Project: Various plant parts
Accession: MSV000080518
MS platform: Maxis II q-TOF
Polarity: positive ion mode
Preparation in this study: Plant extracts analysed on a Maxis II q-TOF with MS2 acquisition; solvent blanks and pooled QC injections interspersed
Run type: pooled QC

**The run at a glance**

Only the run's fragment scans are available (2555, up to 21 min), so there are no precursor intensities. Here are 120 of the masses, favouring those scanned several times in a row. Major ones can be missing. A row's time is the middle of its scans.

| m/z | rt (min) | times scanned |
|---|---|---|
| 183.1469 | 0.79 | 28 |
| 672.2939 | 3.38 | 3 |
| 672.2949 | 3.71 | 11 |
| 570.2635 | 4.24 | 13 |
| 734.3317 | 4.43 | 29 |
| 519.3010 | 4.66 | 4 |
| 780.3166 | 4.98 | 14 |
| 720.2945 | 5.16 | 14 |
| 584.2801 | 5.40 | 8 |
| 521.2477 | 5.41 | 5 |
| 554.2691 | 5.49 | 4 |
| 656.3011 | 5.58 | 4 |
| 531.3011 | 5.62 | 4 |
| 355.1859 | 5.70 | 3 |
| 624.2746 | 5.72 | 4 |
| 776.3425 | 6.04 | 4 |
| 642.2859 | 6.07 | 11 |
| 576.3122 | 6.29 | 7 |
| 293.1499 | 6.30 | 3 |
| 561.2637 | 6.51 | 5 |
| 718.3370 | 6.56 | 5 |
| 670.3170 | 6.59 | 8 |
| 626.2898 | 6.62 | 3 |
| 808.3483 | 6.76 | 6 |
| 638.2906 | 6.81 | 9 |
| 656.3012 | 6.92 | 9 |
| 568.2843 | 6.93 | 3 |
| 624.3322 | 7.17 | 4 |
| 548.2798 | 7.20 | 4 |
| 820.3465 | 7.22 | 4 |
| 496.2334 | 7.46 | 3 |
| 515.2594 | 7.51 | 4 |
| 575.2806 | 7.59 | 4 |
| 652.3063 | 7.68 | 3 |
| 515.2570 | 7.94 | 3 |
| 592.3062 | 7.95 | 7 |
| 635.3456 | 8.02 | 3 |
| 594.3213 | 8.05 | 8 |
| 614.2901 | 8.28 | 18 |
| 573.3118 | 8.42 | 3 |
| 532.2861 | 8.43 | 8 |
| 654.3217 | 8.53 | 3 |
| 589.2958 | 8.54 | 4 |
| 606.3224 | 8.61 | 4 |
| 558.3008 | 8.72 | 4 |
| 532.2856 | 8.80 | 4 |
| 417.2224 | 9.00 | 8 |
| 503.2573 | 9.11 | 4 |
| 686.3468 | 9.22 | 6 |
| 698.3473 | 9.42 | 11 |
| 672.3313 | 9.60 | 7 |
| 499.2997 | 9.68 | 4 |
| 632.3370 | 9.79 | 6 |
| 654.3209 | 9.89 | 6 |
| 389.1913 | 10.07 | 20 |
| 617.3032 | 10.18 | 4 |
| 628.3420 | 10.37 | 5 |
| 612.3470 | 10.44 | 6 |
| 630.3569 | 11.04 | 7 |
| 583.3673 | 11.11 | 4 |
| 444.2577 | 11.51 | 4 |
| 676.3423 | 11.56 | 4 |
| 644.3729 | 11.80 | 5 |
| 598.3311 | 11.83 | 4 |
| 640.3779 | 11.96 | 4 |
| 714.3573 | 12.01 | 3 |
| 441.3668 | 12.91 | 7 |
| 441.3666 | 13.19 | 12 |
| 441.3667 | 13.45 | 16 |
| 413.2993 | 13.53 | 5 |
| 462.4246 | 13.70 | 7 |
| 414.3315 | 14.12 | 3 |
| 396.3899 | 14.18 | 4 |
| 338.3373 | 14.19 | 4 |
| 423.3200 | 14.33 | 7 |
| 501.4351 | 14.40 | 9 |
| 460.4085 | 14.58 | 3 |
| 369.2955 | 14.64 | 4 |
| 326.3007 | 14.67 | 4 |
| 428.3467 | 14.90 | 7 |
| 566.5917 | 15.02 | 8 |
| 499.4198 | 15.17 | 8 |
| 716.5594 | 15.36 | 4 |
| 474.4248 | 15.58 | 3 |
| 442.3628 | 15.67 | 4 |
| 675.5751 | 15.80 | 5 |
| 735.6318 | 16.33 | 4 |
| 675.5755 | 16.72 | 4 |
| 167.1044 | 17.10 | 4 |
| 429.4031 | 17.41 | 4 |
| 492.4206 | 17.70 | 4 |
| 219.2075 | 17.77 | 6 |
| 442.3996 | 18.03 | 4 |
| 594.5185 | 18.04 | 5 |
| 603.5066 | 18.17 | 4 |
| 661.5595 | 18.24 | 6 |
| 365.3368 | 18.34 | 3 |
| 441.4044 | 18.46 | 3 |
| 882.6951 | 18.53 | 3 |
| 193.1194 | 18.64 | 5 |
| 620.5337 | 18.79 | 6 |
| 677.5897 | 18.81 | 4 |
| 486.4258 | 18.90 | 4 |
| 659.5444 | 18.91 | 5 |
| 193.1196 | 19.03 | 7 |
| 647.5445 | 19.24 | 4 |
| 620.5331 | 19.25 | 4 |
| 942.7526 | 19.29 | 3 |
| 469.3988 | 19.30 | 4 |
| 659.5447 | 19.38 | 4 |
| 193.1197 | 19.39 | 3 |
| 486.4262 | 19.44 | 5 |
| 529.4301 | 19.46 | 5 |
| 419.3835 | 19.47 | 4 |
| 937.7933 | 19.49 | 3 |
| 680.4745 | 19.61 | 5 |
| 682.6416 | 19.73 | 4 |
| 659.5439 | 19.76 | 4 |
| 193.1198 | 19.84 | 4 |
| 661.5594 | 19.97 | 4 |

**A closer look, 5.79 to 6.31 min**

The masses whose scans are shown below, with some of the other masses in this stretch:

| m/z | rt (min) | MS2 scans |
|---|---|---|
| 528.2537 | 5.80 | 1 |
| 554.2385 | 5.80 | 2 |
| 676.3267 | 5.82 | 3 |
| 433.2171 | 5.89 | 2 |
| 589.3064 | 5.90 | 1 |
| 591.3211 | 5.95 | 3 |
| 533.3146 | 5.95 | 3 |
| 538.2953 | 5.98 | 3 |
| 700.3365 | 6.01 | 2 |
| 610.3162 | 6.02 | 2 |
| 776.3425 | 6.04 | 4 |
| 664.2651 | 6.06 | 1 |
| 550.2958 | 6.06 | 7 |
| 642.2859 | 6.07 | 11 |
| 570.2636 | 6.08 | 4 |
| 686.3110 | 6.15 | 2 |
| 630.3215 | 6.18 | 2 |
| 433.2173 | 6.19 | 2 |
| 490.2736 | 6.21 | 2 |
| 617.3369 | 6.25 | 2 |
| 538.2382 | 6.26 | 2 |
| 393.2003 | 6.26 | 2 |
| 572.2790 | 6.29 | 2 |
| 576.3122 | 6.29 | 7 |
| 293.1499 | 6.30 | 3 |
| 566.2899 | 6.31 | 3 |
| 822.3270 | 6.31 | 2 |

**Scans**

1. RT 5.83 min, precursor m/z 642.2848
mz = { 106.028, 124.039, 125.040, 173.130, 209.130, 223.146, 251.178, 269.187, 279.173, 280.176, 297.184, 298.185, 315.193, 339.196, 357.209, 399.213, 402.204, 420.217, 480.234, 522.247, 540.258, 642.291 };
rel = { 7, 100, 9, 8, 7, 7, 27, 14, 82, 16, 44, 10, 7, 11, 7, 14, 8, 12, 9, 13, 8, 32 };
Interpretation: Best ion formula, uncertain: C34H44NO11+. This scan alone may not settle the call. Estimated probability 0.60.
Possible structures for C34H43NO11 [M+H]+ (probability):
C=C1C(OC(C)=O)CC(OC(=O)c2cccnc2)C(C)(C)C=CC(C)C(=O)C2(OC(C)=O)CC(C)C(OC(C)=O)C2C1OC(C)=O (15%)
C=C1CC(OC(C)=O)C(OC(=O)c2cccnc2)C(C)(C)C=CC(C)C(=O)C2(OC(C)=O)CC(C)C(OC(C)=O)C2C1OC(C)=O (4%)
none of these (81%)
Annotated peaks:
106.028 C6H4NO+
124.039 C6H6NO2+
173.130 C13H17+
209.130 C16H17+
223.146 C17H19+
251.178 C19H23+
269.187 C19H25O+
279.173 C20H23O+
297.184 C20H25O2+
315.193 C20H27O3+
339.196 C22H27O3+
402.204 C26H28NO3+
420.217 C26H30NO4+
480.234 C28H34NO6+
522.247 C30H36NO7+
540.258 C30H38NO8+
642.291 C34H44NO11+ (precursor)

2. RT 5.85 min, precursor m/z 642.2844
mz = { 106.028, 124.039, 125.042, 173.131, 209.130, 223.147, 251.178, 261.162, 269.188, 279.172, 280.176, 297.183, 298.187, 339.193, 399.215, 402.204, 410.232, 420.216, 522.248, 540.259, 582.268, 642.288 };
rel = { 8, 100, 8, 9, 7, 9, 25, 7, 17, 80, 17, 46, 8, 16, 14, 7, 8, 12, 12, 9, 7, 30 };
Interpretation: C34H44NO11+; most likely C34H43NO11 as [M+H]+. No structure assigned. This scan alone may not settle the call. Estimated probability 0.79.
Possible structures for C34H43NO11 [M+H]+ (probability):
C=C1C(OC(C)=O)CC(OC(=O)c2cccnc2)C(C)(C)C=CC(C)C(=O)C2(OC(C)=O)CC(C)C(OC(C)=O)C2C1OC(C)=O (19%)
C=C1CC(OC(C)=O)C(OC(=O)c2cccnc2)C(C)(C)C=CC(C)C(=O)C2(OC(C)=O)CC(C)C(OC(C)=O)C2C1OC(C)=O (5%)
none of these (76%)
Annotated peaks:
106.028 C6H4NO+
124.039 C6H6NO2+
173.131 C13H17+
209.130 C16H17+
223.147 C17H19+
251.178 C19H23+
261.162 C20H21+
269.188 C19H25O+
279.172 C20H23O+
297.183 C20H25O2+
339.193 C22H27O3+
399.215 C24H31O5+
402.204 C26H28NO3+
410.232 C25H32NO4+
420.216 C26H30NO4+
522.248 C30H36NO7+
540.259 C30H38NO8+
582.268 C32H40NO9+ (C2H4O2 lost)
642.288 C34H44NO11+ (precursor)

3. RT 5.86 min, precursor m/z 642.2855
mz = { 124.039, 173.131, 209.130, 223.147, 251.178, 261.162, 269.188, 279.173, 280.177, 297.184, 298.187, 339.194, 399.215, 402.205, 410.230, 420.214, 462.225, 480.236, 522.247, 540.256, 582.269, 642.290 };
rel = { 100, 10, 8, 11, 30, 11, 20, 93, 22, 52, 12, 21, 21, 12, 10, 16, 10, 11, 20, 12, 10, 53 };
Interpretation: C34H44NO11+; most likely C34H43NO11 as [M+H]+. No structure assigned. This scan alone may not settle the call. Estimated probability 0.74.
Possible structures for C34H43NO11 [M+H]+ (probability):
C=C1C(OC(C)=O)CC(OC(=O)c2cccnc2)C(C)(C)C=CC(C)C(=O)C2(OC(C)=O)CC(C)C(OC(C)=O)C2C1OC(C)=O (19%)
C=C1CC(OC(C)=O)C(OC(=O)c2cccnc2)C(C)(C)C=CC(C)C(=O)C2(OC(C)=O)CC(C)C(OC(C)=O)C2C1OC(C)=O (5%)
none of these (76%)
Annotated peaks:
124.039 C6H6NO2+
173.131 C13H17+
209.130 C16H17+
223.147 C17H19+
251.178 C19H23+
261.162 C20H21+
269.188 C19H25O+
279.173 C20H23O+
297.184 C20H25O2+
339.194 C22H27O3+
399.215 C24H31O5+
402.205 C26H28NO3+
410.230 C25H32NO4+
420.214 C26H30NO4+
462.225 C28H32NO5+
480.236 C28H34NO6+
522.247 C30H36NO7+
540.256 C30H38NO8+
582.269 C32H40NO9+ (C2H4O2 lost)
642.290 C34H44NO11+ (precursor)

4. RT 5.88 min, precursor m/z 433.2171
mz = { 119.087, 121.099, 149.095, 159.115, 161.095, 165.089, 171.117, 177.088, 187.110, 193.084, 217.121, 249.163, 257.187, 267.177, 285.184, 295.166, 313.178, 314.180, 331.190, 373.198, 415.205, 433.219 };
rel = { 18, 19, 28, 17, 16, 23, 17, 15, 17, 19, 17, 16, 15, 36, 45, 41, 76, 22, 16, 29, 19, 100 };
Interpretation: C24H33O7+; most likely C24H32O7 as [M+H]+. No structure assigned. Estimated probability 0.86.
Annotated peaks:
121.099 C9H13+
149.095 C10H13O+
159.115 C12H15+
161.095 C11H13O+
165.089 C10H13O2+
171.117 C13H15+
187.110 C13H15O+
193.084 C11H13O3+
217.121 C14H17O2+
249.163 C19H21+
257.187 C18H25O+
285.184 C19H25O2+
295.166 C20H23O2+
313.178 C20H25O3+
331.190 C20H27O4+
373.198 C22H29O5+ (C2H4O2 lost)
433.219 C24H33O7+ (precursor)

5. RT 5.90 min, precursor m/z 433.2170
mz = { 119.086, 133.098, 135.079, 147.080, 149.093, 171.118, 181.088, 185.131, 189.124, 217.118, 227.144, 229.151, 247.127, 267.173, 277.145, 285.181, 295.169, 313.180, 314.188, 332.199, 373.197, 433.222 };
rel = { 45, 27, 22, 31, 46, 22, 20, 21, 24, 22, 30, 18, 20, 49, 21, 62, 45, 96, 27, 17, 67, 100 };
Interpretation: C24H33O7+; most likely C24H32O7 as [M+H]+. No structure assigned. Estimated probability 0.86.
Annotated peaks:
119.086 C9H11+
135.079 C9H11O+
147.080 C10H11O+
171.118 C13H15+
185.131 C14H17+
227.144 C16H19O+
267.173 C19H23O+
277.145 C16H21O4+
285.181 C19H25O2+
295.169 C20H23O2+
313.180 C20H25O3+
373.197 C22H29O5+ (C2H4O2 lost)
433.222 C24H33O7+ (precursor)

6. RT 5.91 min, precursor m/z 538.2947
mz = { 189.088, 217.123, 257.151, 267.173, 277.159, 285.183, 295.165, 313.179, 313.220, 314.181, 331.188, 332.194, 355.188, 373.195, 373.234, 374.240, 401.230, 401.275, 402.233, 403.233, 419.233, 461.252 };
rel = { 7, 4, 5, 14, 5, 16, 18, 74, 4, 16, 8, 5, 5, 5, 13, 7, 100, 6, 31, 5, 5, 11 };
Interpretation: Best ion formula, uncertain: C28H44NO9+. This scan alone may not settle the call. Estimated probability 0.66.
Annotated peaks:
257.151 C17H21O2+
267.173 C19H23O+
277.159 C20H21O+
285.183 C19H25O2+
313.179 C20H25O3+
331.188 C20H27O4+
373.234 C23H33O4+
401.230 C24H33O5+
461.252 C26H37O7+ (C2H7NO2 lost)

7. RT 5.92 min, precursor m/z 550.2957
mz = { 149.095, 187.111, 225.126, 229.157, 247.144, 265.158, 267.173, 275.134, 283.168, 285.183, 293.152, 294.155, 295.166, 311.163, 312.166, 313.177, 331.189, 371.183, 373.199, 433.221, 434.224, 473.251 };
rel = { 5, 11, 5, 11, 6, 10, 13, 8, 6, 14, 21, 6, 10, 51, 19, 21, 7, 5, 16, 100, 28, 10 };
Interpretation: C29H44NO9+; most likely C29H40O9 as [M+NH4]+. No structure assigned. Estimated probability 0.79.
Annotated peaks:
149.095 C10H13O+
187.111 C13H15O+
225.126 C16H17O+
229.157 C16H21O+
265.158 C19H21O+
267.173 C19H23O+
283.168 C19H23O2+
285.183 C19H25O2+
293.152 C20H21O2+
295.166 C20H23O2+
311.163 C20H23O3+
313.177 C20H25O3+
331.189 C20H27O4+
371.183 C22H27O5+
373.199 C22H29O5+
433.221 C24H33O7+
473.251 C27H37O7+ (C2H7NO2 lost)

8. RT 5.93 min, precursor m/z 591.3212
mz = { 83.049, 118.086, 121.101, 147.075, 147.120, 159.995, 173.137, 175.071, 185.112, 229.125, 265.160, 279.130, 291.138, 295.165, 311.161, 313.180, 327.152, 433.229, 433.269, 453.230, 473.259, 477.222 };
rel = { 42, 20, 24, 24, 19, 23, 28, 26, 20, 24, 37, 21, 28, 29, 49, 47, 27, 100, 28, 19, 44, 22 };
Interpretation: Best ion formula, uncertain: C31H47N2O9+. Another ion of the same compound would help confirm this. Estimated probability 0.71.
Annotated peaks:
83.049 C5H7O+
118.086 C5H12NO2+
121.101 C9H13+
147.075 C5H11N2O3+
175.071 C6H11N2O4+
265.160 C19H21O+
291.138 C20H19O2+
313.180 C20H25O3+
473.259 C26H37N2O6+

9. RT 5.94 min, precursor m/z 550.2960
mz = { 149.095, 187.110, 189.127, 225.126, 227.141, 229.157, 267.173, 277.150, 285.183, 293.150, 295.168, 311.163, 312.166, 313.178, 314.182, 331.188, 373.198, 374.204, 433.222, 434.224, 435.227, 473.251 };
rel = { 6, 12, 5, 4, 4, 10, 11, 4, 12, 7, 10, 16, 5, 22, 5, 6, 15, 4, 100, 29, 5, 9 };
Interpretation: Tentatively CC=C(C)C(=O)OC1C(C)=CC23OC2(CC(C)C3OC(C)=O)C(=O)C(C)C(OC(C)=O)C2C(C1O)C2(C)C or a related isomer (C29H40O9, [M+NH4]+). Estimated probability 0.51.
Annotated peaks:
149.095 C10H13O+
187.110 C13H15O+
189.127 C13H17O+
229.157 C16H21O+
267.173 C19H23O+
285.183 C19H25O2+
293.150 C20H21O2+
295.168 C20H23O2+
311.163 C20H23O3+
313.178 C20H25O3+
331.188 C20H27O4+
373.198 C22H29O5+
433.222 C24H33O7+
473.251 C27H37O7+ (C2H7NO2 lost)

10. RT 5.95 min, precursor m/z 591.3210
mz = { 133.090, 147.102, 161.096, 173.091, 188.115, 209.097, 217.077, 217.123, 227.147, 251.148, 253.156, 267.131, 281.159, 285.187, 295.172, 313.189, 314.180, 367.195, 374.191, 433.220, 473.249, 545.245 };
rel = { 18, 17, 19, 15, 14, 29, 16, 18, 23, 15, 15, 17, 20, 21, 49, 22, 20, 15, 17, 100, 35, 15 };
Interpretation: Best ion formula, uncertain: C31H47N2O9+. Another ion of the same compound would help confirm this. Estimated probability 0.84.
Annotated peaks:
147.102 C7H15O3+
161.096 C11H13O+
173.091 C7H13N2O3+
209.097 C15H13O+
217.077 C15H9N2+
217.123 C14H17O2+
251.148 C11H23O6+
281.159 C12H25O7+
285.187 C19H25O2+
313.189 C19H25N2O2+
314.180 C12H28NO8+
367.195 C16H31O9+

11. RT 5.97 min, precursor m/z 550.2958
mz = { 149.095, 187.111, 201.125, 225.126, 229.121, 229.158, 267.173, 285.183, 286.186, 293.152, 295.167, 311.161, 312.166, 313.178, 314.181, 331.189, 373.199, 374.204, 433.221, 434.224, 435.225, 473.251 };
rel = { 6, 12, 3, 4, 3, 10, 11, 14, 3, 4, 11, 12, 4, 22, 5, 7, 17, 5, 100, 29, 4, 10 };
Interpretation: Tentatively CC=C(C)C(=O)OC1C(C)=CC23OC2(CC(C)C3OC(C)=O)C(=O)C(C)C(OC(C)=O)C2C(C1O)C2(C)C or a related isomer (C29H40O9, [M+NH4]+). Estimated probability 0.51. Likely class: Prenol lipids.
Annotated peaks:
149.095 C10H13O+
187.111 C13H15O+
229.158 C16H21O+
267.173 C19H23O+
285.183 C19H25O2+
293.152 C20H21O2+
295.167 C20H23O2+
311.161 C20H23O3+
313.178 C20H25O3+
331.189 C20H27O4+
373.199 C22H29O5+
433.221 C24H33O7+
473.251 C27H37O7+ (C2H7NO2 lost)

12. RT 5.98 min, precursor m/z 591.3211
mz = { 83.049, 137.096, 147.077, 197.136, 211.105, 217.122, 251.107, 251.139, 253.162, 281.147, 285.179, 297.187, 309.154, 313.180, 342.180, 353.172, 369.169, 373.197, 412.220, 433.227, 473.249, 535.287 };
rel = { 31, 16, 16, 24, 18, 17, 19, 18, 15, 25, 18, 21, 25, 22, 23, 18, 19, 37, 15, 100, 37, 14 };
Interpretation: Best ion formula, uncertain: C31H47N2O9+. Another ion of the same compound would help confirm this. Estimated probability 0.80.
Annotated peaks:
83.049 C5H7O+
137.096 C9H13O+
147.077 C5H11N2O3+
217.122 C14H17O2+
251.107 C17H15O2+
251.139 C13H19N2O3+
253.162 C11H25O6+
285.179 C14H25N2O4+
297.187 C20H25O2+
309.154 C13H25O8+
313.180 C20H25O3+
535.287 C29H43O9+ (C2H4N2 lost)

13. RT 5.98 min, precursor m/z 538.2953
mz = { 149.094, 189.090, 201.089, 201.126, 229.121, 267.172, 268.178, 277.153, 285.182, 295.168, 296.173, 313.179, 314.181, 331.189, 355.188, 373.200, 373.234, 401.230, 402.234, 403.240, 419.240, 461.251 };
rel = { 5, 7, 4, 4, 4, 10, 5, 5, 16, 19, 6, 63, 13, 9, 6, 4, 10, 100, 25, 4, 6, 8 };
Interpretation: Best ion formula, uncertain: C28H44NO9+. This scan alone may not settle the call. Estimated probability 0.59.
Annotated peaks:
149.094 C10H13O+
189.090 C12H13O2+
267.172 C19H23O+
285.182 C19H25O2+
295.168 C20H23O2+
313.179 C20H25O3+
331.189 C20H27O4+
373.200 C22H29O5+
373.234 C23H33O4+
401.230 C24H33O5+
419.240 C24H35O6+
461.251 C26H37O7+ (C2H7NO2 lost)

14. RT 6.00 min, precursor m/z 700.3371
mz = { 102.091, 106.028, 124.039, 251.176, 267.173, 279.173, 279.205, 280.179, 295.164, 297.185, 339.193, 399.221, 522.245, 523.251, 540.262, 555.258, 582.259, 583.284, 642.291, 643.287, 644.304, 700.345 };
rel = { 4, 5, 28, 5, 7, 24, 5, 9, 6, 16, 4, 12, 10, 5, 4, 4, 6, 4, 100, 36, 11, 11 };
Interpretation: Tentative formulas, best first: C30H54NO17+, score 0.33.

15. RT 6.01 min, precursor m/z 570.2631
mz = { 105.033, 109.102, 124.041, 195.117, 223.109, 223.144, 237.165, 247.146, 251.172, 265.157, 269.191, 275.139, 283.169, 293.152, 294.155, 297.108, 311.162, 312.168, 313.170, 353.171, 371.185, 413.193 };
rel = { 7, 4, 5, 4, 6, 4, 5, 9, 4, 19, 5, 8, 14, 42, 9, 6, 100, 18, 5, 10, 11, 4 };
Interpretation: Best ion formula, uncertain: C29H41NNaO9+. Another ion of the same compound would help confirm this. Estimated probability 0.69.
Annotated peaks:
124.041 C6H6NO2+
237.165 C18H21+
269.191 C19H25O+
275.139 C18H20NaO+
297.108 C16H18NaO4+

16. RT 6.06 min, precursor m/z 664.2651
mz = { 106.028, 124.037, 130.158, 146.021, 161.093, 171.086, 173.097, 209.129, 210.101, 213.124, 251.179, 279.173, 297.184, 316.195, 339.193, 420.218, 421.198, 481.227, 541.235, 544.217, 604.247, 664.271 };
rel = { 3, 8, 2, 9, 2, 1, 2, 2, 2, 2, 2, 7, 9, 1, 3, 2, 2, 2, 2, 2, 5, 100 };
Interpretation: This mass peaks at the same time as that of scan 2, and together they fit one molecule, C34H43NO11, as [M+H]+ there and [M+Na]+ here. The ion is then C34H43NNaO11+.
Possible structures for C34H43NO11 [M+Na]+ (probability):
C=C1C(OC(C)=O)CC(OC(=O)c2cccnc2)C(C)(C)C=CC(C)C(=O)C2(OC(C)=O)CC(C)C(OC(C)=O)C2C1OC(C)=O (10%)
none of these (90%)
Annotated peaks:
124.037 C4H7NNaO2+
130.158 C8H20N+
146.021 C6H5NNaO2+
161.093 C9H14NaO+
173.097 C12H13O+
213.124 C13H18NaO+
541.235 C28H38NaO9+
604.247 C32H39NNaO9+ (C2H4O2 lost)
664.271 C34H43NNaO11+ (precursor)

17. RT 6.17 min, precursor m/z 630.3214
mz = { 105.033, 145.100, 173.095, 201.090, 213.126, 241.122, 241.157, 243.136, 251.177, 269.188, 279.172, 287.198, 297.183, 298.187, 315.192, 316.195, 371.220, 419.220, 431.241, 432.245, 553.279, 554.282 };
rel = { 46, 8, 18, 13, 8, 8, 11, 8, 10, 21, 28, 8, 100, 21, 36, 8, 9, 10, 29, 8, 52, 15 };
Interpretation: C34H48NO10+; most likely C34H44O10 as [M+NH4]+. No structure assigned. This scan alone may not settle the call. Estimated probability 0.75.
Annotated peaks:
105.033 C7H5O+
145.100 C11H13+
173.095 C12H13O+
201.090 C13H13O2+
213.126 C15H17O+
241.122 C16H17O2+
241.157 C17H21O+
243.136 C16H19O2+
251.177 C19H23+
269.188 C19H25O+
279.172 C20H23O+
287.198 C19H27O2+
297.183 C20H25O2+
315.192 C20H27O3+
371.220 C23H31O4+
419.220 C27H31O4+
431.241 C25H35O6+
553.279 C32H41O8+ (C2H7NO2 lost)

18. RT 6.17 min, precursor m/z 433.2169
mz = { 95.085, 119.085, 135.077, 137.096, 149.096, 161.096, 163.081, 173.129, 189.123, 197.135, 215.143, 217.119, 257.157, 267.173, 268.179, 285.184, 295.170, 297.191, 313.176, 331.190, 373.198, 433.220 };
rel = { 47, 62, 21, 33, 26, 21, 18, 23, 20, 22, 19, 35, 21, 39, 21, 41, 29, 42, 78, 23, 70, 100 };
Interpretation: Best ion formula, uncertain: C24H33O7+. This scan alone may not settle the call. Estimated probability 0.77.
Annotated peaks:
95.085 C7H11+
119.085 C9H11+
137.096 C9H13O+
149.096 C10H13O+
161.096 C11H13O+
215.143 C15H19O+
267.173 C19H23O+
285.184 C19H25O2+
295.170 C20H23O2+
313.176 C20H25O3+
331.190 C20H27O4+
373.198 C22H29O5+ (C2H4O2 lost)
433.220 C24H33O7+ (precursor)

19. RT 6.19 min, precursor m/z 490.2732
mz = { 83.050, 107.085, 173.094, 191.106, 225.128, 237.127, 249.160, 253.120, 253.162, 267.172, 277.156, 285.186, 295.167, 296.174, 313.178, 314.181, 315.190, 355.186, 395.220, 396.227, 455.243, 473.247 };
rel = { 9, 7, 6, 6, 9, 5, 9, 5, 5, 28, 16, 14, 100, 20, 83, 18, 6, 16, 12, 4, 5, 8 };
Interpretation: Tentative formulas, best first: C26H40N3O4S+, score 0.33; C22H40N3O9+, score 0.26.

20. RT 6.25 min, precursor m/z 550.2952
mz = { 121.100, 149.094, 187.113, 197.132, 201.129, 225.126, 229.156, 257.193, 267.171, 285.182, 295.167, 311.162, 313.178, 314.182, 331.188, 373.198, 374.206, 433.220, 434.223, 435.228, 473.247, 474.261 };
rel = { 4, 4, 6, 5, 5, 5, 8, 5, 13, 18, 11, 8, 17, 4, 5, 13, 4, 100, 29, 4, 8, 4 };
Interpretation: Tentatively CC=C(C)C(=O)OC1C(C)=CC23OC2(CC(C)C3OC(C)=O)C(=O)C(C)C(OC(C)=O)C2C(C1O)C2(C)C or a related isomer (C29H40O9, [M+NH4]+). Estimated probability 0.51.
Annotated peaks:
121.100 C9H13+
187.113 C13H15O+
197.132 C15H17+
201.129 C14H17O+
225.126 C16H17O+
229.156 C16H21O+
285.182 C19H25O2+
295.167 C20H23O2+
311.162 C20H23O3+
313.178 C20H25O3+
331.188 C20H27O4+
373.198 C22H29O5+
433.220 C24H33O7+
473.247 C27H37O7+ (C2H7NO2 lost)

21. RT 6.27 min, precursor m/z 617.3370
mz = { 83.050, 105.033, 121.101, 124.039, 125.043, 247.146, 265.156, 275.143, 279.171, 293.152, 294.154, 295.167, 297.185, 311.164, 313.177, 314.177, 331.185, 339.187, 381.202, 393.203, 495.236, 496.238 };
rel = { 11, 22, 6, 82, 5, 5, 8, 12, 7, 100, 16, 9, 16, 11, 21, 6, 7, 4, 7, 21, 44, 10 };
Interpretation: Best ion formula, uncertain: C33H49N2O9+. Another ion of the same compound would help confirm this. Estimated probability 0.60.
Annotated peaks:
83.050 C5H7O+
105.033 C7H5O+
121.101 C9H13+
124.039 C6H6NO2+
275.143 C20H19O+
297.185 C20H25O2+
311.164 C20H23O3+
331.185 C15H27N2O6+
495.236 C24H35N2O9+

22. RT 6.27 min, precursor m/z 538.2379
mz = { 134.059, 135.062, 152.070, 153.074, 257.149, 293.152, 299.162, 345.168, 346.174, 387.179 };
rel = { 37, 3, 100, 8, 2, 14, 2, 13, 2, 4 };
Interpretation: C30H36NO8+; most likely C30H35NO8 as [M+H]+. No structure assigned. Estimated probability 0.78.
Possible structures for C30H35NO8 [M+H]+ (probability):
CNc1ccccc1C(=O)OC1C(C)C2(O)C(C=C(C=O)CC3(O)C(=O)C(C)=CC32)C2C(C)(C)C12OC(C)=O (in silico) (5%)
CNc1ccccc1C(=O)OC1C(C)C2(O)C3C=C(C)C(=O)C3CC(CC=O)=CC2C2C(C)(C)C12OC(=O)O (5%)
none of these (90%)
Annotated peaks:
134.059 C8H8NO+
152.070 C8H10NO2+
293.152 C20H21O2+
345.168 C20H25O5+

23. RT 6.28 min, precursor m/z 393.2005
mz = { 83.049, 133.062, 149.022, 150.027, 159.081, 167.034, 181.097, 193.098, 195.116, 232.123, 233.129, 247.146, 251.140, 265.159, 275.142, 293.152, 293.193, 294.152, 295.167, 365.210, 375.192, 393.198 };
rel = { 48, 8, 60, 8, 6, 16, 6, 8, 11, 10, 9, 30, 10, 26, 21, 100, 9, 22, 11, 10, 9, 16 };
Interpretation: Unknown.

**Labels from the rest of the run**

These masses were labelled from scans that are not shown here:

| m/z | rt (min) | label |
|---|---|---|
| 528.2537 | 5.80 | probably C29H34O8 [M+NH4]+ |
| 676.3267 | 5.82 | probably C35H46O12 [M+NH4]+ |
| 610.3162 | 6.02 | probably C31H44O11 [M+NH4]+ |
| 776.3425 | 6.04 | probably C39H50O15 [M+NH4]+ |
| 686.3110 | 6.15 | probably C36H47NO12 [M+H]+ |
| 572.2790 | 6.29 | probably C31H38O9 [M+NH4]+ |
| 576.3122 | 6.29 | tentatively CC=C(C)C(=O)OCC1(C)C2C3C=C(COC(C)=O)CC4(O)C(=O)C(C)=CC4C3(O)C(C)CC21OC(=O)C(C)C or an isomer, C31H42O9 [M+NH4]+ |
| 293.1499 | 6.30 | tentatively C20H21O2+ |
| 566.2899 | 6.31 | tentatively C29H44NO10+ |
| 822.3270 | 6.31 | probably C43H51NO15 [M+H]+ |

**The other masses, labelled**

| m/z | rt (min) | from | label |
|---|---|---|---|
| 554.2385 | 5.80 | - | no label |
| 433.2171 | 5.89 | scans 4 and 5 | probably C24H32O7 [M+H]+ |
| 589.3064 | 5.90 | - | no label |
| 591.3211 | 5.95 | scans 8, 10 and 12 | tentatively C31H47N2O9+ |
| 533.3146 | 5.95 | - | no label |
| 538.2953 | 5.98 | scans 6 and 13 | tentatively C28H44NO9+ |
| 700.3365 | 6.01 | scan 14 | no label |
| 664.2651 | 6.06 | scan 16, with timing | probably [M+Na]+ of the molecule that gives 642.2859 (C34H43NO11) |
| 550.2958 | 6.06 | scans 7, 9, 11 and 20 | tentatively CC=C(C)C(=O)OC1C(C)=CC23OC2(CC(C)C3OC(C)=O)C(=O)C(C)C(OC(C)=O)C2C(C1O)C2(C)C or an isomer, C29H40O9 [M+NH4]+ |
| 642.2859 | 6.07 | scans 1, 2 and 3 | probably C34H43NO11 [M+H]+ |
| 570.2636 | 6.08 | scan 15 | tentatively C29H41NNaO9+ |
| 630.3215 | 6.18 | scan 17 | probably C34H44O10 [M+NH4]+ |
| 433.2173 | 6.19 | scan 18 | tentatively C24H33O7+ |
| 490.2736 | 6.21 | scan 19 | no label |
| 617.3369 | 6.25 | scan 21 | tentatively C33H49N2O9+ |
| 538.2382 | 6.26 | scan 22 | probably C30H35NO8 [M+H]+ |
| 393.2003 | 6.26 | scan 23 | no label |

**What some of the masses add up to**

- At 6.07 min, 2 masses probably come from one molecule, C34H43NO11: 642.2859 [M+H]+ and 664.2651 [M+Na]+.